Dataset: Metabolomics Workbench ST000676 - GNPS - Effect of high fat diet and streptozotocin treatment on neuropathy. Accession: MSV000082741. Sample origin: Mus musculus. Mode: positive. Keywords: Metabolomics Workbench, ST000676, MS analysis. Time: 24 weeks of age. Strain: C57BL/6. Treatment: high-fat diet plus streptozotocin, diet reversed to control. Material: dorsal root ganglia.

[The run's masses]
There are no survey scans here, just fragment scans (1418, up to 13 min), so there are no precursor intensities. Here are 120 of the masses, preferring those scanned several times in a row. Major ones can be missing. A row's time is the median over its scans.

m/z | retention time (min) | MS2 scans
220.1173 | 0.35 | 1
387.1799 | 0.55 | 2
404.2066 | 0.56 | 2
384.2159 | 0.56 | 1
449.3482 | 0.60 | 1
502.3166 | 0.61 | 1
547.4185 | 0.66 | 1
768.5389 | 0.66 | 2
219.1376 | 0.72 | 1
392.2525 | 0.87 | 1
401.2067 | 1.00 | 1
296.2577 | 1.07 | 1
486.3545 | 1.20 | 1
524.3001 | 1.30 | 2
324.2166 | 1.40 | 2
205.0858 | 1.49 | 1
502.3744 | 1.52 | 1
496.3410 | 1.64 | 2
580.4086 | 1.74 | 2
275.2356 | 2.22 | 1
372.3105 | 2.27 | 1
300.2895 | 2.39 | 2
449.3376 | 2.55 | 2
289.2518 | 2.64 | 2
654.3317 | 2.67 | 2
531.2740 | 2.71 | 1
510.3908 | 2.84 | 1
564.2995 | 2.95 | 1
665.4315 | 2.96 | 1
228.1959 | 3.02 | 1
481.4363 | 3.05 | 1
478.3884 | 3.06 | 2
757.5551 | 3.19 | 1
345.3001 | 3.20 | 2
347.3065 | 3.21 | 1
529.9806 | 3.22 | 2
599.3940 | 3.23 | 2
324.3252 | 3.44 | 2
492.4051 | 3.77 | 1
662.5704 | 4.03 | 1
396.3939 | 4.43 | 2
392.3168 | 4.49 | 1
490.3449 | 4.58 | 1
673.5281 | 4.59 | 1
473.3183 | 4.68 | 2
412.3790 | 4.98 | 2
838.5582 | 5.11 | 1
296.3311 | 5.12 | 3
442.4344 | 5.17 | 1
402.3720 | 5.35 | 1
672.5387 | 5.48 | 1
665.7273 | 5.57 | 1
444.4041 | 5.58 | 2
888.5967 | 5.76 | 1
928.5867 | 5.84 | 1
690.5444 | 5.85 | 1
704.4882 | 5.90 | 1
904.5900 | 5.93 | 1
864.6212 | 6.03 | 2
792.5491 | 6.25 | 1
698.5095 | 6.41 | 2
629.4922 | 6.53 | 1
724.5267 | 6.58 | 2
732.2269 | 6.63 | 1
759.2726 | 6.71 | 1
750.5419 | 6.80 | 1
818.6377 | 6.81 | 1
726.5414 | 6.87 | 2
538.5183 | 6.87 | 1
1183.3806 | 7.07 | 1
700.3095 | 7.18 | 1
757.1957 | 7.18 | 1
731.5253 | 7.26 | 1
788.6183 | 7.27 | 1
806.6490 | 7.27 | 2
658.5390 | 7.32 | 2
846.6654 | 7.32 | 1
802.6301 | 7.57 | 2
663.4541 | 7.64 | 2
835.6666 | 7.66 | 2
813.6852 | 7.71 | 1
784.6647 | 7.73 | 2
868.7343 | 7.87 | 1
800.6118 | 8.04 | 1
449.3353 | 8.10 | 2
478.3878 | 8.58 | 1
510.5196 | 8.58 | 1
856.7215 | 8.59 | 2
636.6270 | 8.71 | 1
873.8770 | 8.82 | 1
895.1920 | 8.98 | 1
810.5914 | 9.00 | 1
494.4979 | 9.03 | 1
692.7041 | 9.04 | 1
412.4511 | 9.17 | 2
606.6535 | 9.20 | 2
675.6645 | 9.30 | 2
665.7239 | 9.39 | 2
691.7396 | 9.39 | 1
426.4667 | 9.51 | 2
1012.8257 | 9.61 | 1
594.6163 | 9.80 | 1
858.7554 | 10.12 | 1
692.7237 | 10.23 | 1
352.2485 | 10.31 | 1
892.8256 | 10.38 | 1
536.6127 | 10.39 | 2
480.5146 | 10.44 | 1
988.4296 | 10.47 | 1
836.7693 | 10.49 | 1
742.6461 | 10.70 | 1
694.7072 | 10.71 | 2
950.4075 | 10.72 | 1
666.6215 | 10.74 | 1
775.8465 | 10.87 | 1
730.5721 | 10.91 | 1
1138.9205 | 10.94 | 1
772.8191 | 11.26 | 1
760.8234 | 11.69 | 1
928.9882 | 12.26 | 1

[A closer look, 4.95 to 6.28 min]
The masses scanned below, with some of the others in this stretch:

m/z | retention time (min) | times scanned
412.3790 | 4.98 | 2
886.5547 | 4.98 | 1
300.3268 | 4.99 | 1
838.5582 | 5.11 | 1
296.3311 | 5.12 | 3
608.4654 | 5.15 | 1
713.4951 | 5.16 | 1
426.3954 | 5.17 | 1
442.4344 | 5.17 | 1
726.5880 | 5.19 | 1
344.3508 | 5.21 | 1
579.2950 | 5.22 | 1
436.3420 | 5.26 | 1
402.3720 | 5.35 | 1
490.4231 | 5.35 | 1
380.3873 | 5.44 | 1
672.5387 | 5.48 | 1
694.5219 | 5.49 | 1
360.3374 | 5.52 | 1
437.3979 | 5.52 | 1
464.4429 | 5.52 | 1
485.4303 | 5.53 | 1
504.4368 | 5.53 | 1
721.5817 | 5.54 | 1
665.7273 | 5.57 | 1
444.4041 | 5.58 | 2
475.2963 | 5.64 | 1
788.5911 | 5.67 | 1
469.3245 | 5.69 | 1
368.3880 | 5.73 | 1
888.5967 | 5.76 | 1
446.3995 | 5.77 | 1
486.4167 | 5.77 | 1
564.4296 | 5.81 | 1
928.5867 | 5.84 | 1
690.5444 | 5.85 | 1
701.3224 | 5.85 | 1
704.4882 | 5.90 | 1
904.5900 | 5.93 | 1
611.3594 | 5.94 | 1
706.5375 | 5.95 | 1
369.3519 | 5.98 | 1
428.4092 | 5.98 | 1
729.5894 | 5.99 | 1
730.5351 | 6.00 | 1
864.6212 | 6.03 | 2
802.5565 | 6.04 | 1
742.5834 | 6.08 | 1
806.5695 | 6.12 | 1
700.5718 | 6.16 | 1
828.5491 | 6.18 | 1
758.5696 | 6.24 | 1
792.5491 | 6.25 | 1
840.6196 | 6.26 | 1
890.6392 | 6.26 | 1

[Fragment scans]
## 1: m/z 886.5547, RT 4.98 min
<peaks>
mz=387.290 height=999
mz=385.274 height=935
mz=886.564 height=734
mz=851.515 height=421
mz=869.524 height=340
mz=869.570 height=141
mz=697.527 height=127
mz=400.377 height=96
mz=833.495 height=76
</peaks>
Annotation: Ion C50H81NO10P+, likely [M+NH4]+ of C50H77O10P; structure open. Likely class: Glycerophospholipids.
Peak assignments: 886.564 = precursor | 400.377 = C24H50NO3+ | 387.290 = C25H39O3+

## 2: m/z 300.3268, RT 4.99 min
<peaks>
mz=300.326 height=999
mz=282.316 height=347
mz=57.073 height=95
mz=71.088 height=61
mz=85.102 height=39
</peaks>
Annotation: Ion C19H42NO+, likely [M+H]+ of C19H41NO; structure open. Likely class: Organonitrogen compounds.
Peak assignments: 300.326 = precursor | 282.316 = C19H40N+ (loss of H2O) | 85.102 = C6H13+
Structure candidates for C19H41NO [M+H]+, most likely first: N-nonadecylhydroxylamine, CCCCCCCCCCCCCCCCCCCNO (0.16) | other (0.84)

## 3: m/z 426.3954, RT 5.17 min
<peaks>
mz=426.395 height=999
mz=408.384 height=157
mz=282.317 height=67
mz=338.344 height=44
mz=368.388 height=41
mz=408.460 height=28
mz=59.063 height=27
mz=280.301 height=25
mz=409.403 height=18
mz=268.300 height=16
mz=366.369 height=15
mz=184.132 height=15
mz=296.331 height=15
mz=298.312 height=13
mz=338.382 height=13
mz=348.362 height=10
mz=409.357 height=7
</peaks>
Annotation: The ion is C26H52NO3+.
Peak assignments: 426.395 = precursor | 408.384 = C26H50NO2+ (loss of H2O) | 368.388 = C24H50NO+ (loss of C2H2O2) | 348.362 = C24H46N+ (loss of C2H6O3) | 338.344 = C22H44NO+ (loss of C4H8O2) | 298.312 = C19H40NO+ | 296.331 = C20H42N+ | 282.317 = C19H40N+ | 280.301 = C19H38N+ | 268.300 = C18H38N+

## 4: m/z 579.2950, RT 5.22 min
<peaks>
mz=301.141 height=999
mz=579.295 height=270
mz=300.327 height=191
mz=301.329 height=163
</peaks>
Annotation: Tentative composition C32H44NaO8+.
Peak assignments: 579.295 = precursor | 301.141 = C16H22NaO4+

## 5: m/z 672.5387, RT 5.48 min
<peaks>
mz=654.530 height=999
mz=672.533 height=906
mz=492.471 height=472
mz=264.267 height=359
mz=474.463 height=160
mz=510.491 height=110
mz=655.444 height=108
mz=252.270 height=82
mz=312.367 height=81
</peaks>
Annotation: HexCer 18:1;O2/14:0, C38H73NO8, [M+H]+; hexosylceramide by its class-specific fragments.
Peak assignments: 654.530 = C38H72NO7+ (loss of H2O) | 510.491 = C32H64NO3+ | 492.471 = C36H60+• | 252.270 = C17H34N+

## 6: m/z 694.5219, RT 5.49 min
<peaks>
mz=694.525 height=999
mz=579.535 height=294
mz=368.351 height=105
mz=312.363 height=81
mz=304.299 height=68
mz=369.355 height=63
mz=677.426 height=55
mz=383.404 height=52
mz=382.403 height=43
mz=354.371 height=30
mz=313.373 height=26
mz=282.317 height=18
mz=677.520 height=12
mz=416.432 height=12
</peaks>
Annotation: Appears at about the same time as scan 5, and the two masses fit one molecule, C38H73NO8, as [M+H]+ there and [M+Na]+ here. Lipid HexCer 32:1;O2 (C38H73NO8, [M+Na]+); chains and positions are not fixed. This ion alone may not settle the call.
Peak assignments: 694.525 = precursor | 382.403 = C25H52NO+ | 368.351 = C23H46NO2+ | 312.363 = C21H46N+ | 282.317 = C19H40N+

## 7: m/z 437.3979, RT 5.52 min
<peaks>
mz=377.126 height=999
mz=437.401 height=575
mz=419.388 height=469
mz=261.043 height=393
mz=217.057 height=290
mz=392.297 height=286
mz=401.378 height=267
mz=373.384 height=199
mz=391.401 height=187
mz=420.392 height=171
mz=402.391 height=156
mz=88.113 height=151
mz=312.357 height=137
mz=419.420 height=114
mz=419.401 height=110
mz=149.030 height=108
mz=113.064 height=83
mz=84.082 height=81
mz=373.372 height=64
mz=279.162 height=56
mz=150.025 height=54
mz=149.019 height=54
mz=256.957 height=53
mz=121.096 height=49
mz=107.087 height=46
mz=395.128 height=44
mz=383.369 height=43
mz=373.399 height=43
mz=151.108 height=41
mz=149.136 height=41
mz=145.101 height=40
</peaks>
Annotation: Precursor loses H2O to 419.388, 2 H2O to 401.378, CH2O2 + H2O to 373.384. By mass alone: 88.113 C5H14N+. Formula: undetermined. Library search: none.

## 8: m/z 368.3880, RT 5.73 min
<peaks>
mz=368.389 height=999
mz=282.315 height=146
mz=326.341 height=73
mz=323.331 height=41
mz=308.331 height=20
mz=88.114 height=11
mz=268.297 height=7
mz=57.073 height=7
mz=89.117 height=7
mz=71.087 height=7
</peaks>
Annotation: The ion is C24H50NO+.
Peak assignments: 368.389 = precursor | 326.341 = C21H44NO+ (loss of C3H6) | 323.331 = C22H43O+ (loss of C2H7N) | 308.331 = C21H42N+ (loss of C3H8O) | 282.315 = C19H40N+ (loss of C5H10O)

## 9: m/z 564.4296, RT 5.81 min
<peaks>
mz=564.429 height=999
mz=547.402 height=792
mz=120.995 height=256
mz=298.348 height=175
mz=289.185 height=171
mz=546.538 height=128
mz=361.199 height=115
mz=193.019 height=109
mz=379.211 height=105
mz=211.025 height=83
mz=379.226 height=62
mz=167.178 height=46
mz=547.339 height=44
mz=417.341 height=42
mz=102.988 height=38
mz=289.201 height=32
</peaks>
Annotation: The ion is C30H62NO6S+.
Peak assignments: 564.429 = precursor | 547.402 = C30H59O6S+ (loss of NH3) | 417.341 = C24H49O3S+ | 298.348 = C20H44N+ | 289.185 = C15H29O3S+ | 120.995 = C3H5O3S+

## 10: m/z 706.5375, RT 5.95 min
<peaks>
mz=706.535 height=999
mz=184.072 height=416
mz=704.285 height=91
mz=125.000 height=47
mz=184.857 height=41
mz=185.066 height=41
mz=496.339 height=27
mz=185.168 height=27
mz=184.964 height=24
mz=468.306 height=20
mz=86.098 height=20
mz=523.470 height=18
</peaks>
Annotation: [M+H]+ of PC 30:0, C38H76NO8P (rule-based lipid annotation).
Peak assignments: 706.535 = precursor | 523.470 = C33H63O4+ | 496.339 = C24H51NO7P+ | 468.306 = C22H47NO7P+ | 184.072 = C5H15NO4P+ | 125.000 = C2H6O4P+

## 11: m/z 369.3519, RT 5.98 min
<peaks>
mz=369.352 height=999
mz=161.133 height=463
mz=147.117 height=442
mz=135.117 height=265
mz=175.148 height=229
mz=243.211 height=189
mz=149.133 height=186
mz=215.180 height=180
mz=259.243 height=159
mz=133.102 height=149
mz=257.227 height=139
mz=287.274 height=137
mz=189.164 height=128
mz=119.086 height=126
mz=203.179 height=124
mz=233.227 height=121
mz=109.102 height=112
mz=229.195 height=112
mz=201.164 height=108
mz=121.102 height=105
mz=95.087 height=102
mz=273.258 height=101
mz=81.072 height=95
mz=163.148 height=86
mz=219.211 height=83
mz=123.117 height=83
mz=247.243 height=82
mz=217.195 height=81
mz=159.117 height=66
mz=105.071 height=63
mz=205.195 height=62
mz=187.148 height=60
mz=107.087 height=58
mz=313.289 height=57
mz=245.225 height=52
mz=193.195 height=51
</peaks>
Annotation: The ion is C27H45+. Likely class: Steroids and steroid derivatives.
Peak assignments: 369.352 = precursor | 313.289 = C23H37+ (loss of C4H8) | 287.274 = C21H35+ (loss of C6H10) | 273.258 = C20H33+ (loss of C7H12) | 259.243 = C19H31+ | 257.227 = C19H29+ | 247.243 = C18H31+ | 245.225 = C18H29+ | 243.211 = C18H27+ | 233.227 = C17H29+ | 229.195 = C17H25+ | 219.211 = C16H27+ | 217.195 = C16H25+ | 215.180 = C16H23+ | 205.195 = C15H25+ | 203.179 = C15H23+ | 201.164 = C15H21+ | 193.195 = C14H25+ | 189.164 = C14H21+ | 187.148 = C14H19+ | 175.148 = C13H19+ | 163.148 = C12H19+ | 161.133 = C12H17+ | 159.117 = C12H15+ | 149.133 = C11H17+ | 147.117 = C11H15+ | 135.117 = C10H15+ | 133.102 = C10H13+ | 123.117 = C9H15+ | 121.102 = C9H13+ | 119.086 = C9H11+ | 109.102 = C8H13+ | 107.087 = C8H11+ | 105.071 = C8H9+

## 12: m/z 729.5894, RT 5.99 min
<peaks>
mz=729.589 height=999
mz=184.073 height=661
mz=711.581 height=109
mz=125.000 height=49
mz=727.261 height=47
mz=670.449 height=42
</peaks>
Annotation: sphingomyelin; SM 36:2;O2; C41H81N2O6P; [M+H]+.
Peak assignments: 729.589 = precursor | 711.581 = C41H80N2O5P+ (loss of H2O) | 184.073 = C5H15NO4P+ | 125.000 = C2H6O4P+

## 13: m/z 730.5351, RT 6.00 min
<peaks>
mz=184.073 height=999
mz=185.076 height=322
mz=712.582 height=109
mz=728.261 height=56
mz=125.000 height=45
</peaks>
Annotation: phosphatidylcholine; PC 32:2; C40H76NO8P; [M+H]+.
Peak assignments: 184.073 = C5H15NO4P+ | 125.000 = C2H6O4P+

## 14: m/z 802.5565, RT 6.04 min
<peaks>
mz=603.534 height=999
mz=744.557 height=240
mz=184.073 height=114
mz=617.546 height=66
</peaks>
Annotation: Ion C43H81NO10P+, likely [M+H]+ of C43H80NO10P; structure open.
Peak assignments: 744.557 = C41H79NO8P+ (loss of C2H2O2) | 603.534 = C39H71O4+ | 184.073 = C5H15NO4P+
Structure candidates for C43H80NO10P [M+H]+, most likely first: CCCCCCCCC=CCCCCCCCC(=O)OCC(COP(=O)(O)OCC(N)C(=O)OC)OC(=O)CCCCCCCC=CCCCCCCCC (0.09) | CCCCCCCCC=CCCCCCCCC(=O)OCC(COP(=O)(O)OC(C)C(N)C(=O)O)OC(=O)CCCCCCCC=CCCCCCCCC (0.05) | CCCCCCCCC=CCCCCCCCC(=O)OCC(COP(=O)(O)OCCNCC(=O)O)OC(=O)CCCCCCCC=CCCCCCCCC (in silico) (0.03) | other (0.83)

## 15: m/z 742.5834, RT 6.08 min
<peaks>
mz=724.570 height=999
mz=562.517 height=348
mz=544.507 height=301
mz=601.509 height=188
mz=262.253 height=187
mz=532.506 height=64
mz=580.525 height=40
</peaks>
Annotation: Ion C42H80NO9+, likely [M+H]+ of C42H79NO9; structure open.
Peak assignments: 724.570 = C42H78NO8+ (loss of H2O) | 562.517 = C36H68NO3+ | 262.253 = C18H32N+

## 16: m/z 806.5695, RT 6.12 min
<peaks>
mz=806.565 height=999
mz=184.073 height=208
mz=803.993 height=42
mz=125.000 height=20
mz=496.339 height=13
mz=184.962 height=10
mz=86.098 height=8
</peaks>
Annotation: [M+H]+ of PC 38:6, C46H80NO8P (rule-based lipid annotation).
Peak assignments: 806.565 = precursor | 496.339 = C24H51NO7P+ | 184.073 = C5H15NO4P+ | 125.000 = C2H6O4P+

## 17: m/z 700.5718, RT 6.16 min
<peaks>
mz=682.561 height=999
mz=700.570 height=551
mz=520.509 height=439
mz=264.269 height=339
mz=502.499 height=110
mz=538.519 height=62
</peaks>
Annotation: The fragments point to hexosylceramide: HexCer 18:1;O2/16:0, C40H77NO8, [M+H]+.
Peak assignments: 700.570 = precursor | 682.561 = C40H76NO7+ (loss of H2O) | 538.519 = C34H68NO3+ | 520.509 = C34H66NO2+ | 502.499 = C34H64NO+ | 264.269 = C18H34N+

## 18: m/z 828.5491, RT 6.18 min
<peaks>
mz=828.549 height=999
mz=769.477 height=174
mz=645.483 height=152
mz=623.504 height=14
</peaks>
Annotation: Elutes with scan 16, and the two masses fit one molecule, C46H80NO8P, as [M+H]+ there and [M+Na]+ here. That would make the ion C46H80NNaO8P+.
Peak assignments: 828.549 = precursor | 769.477 = C43H71NaO8P+ (loss of C3H9N)

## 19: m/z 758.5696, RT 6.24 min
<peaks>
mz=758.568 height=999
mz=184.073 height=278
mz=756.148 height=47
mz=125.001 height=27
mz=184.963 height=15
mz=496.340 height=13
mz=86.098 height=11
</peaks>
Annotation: phosphatidylcholine; PC 34:2; C42H80NO8P; [M+H]+.
Peak assignments: 758.568 = precursor | 496.340 = C24H51NO7P+ | 184.073 = C5H15NO4P+ | 125.001 = C2H6O4P+

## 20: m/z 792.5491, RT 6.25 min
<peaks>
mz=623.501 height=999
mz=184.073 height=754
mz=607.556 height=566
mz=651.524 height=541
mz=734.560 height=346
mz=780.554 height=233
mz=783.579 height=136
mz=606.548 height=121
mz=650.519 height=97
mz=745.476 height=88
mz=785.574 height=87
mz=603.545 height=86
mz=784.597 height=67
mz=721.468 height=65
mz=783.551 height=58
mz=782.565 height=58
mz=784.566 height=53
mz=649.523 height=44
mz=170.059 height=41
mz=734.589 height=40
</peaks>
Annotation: The ion is best explained as C45H79NO8P+.
Peak assignments: 649.523 = C43H69O4+ | 606.548 = C38H72NO4+ | 184.073 = C5H15NO4P+ | 170.059 = C11H8NO+

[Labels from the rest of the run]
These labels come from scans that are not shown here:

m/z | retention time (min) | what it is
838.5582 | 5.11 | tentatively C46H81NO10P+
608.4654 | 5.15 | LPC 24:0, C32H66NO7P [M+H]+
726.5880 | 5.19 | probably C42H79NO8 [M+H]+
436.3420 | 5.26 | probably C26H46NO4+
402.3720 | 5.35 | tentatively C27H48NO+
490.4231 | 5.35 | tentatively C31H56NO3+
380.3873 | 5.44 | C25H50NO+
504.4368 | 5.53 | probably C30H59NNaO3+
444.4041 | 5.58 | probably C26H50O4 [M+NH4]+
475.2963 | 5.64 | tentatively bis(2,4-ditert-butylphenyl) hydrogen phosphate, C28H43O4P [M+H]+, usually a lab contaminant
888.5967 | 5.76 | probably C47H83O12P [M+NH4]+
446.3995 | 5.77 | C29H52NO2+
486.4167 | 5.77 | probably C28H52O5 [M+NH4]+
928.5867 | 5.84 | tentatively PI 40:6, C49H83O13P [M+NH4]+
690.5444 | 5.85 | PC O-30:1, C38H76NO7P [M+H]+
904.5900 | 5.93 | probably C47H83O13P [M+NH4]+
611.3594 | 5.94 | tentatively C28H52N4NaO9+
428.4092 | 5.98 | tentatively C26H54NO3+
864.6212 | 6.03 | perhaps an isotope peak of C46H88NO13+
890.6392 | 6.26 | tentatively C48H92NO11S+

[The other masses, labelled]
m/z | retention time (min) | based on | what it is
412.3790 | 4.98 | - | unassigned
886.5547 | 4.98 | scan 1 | probably C50H77O10P [M+NH4]+
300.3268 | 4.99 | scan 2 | probably C19H41NO [M+H]+
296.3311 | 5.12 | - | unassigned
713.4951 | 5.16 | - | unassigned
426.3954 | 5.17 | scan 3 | C26H52NO3+
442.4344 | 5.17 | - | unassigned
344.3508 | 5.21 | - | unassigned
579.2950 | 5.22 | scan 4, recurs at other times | tentatively C32H44NaO8+ (perhaps background, or a peak's tail)
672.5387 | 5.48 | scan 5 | HexCer 18:1;O2/14:0, C38H73NO8 [M+H]+
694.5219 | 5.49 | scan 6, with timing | probably [M+Na]+ of the molecule that gives 672.5387 (HexCer 18:1;O2/14:0)
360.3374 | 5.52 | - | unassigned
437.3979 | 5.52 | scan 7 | unassigned
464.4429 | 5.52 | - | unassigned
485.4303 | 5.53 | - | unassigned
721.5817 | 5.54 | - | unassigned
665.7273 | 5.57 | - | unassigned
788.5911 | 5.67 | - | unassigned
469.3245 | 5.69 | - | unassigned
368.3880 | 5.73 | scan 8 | C24H50NO+
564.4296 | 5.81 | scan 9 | C30H62NO6S+
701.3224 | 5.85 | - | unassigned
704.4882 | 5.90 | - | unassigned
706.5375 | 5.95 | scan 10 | PC 30:0, C38H76NO8P [M+H]+
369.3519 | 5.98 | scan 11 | C27H45+
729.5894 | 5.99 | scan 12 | SM 36:2;O2, C41H81N2O6P [M+H]+
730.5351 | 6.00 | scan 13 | PC 32:2, C40H76NO8P [M+H]+
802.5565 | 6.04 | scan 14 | probably C43H80NO10P [M+H]+
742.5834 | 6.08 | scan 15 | probably C42H79NO9 [M+H]+
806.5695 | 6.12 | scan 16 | PC 38:6, C46H80NO8P [M+H]+
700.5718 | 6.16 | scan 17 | HexCer 18:1;O2/16:0, C40H77NO8 [M+H]+
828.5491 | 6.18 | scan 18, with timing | probably [M+Na]+ of the molecule that gives 806.5695 (PC 38:6)
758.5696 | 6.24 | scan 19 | PC 34:2, C42H80NO8P [M+H]+
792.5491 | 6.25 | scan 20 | C45H79NO8P+
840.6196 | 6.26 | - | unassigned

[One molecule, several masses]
- At 5.48 min, 2 masses probably come from one molecule, HexCer 18:1;O2/14:0 (C38H73NO8): 672.5387 [M+H]+ and 694.5219 [M+Na]+.
- At 6.12 min, 2 masses probably come from one molecule, PC 38:6 (C46H80NO8P): 806.5695 [M+H]+ and 828.5491 [M+Na]+.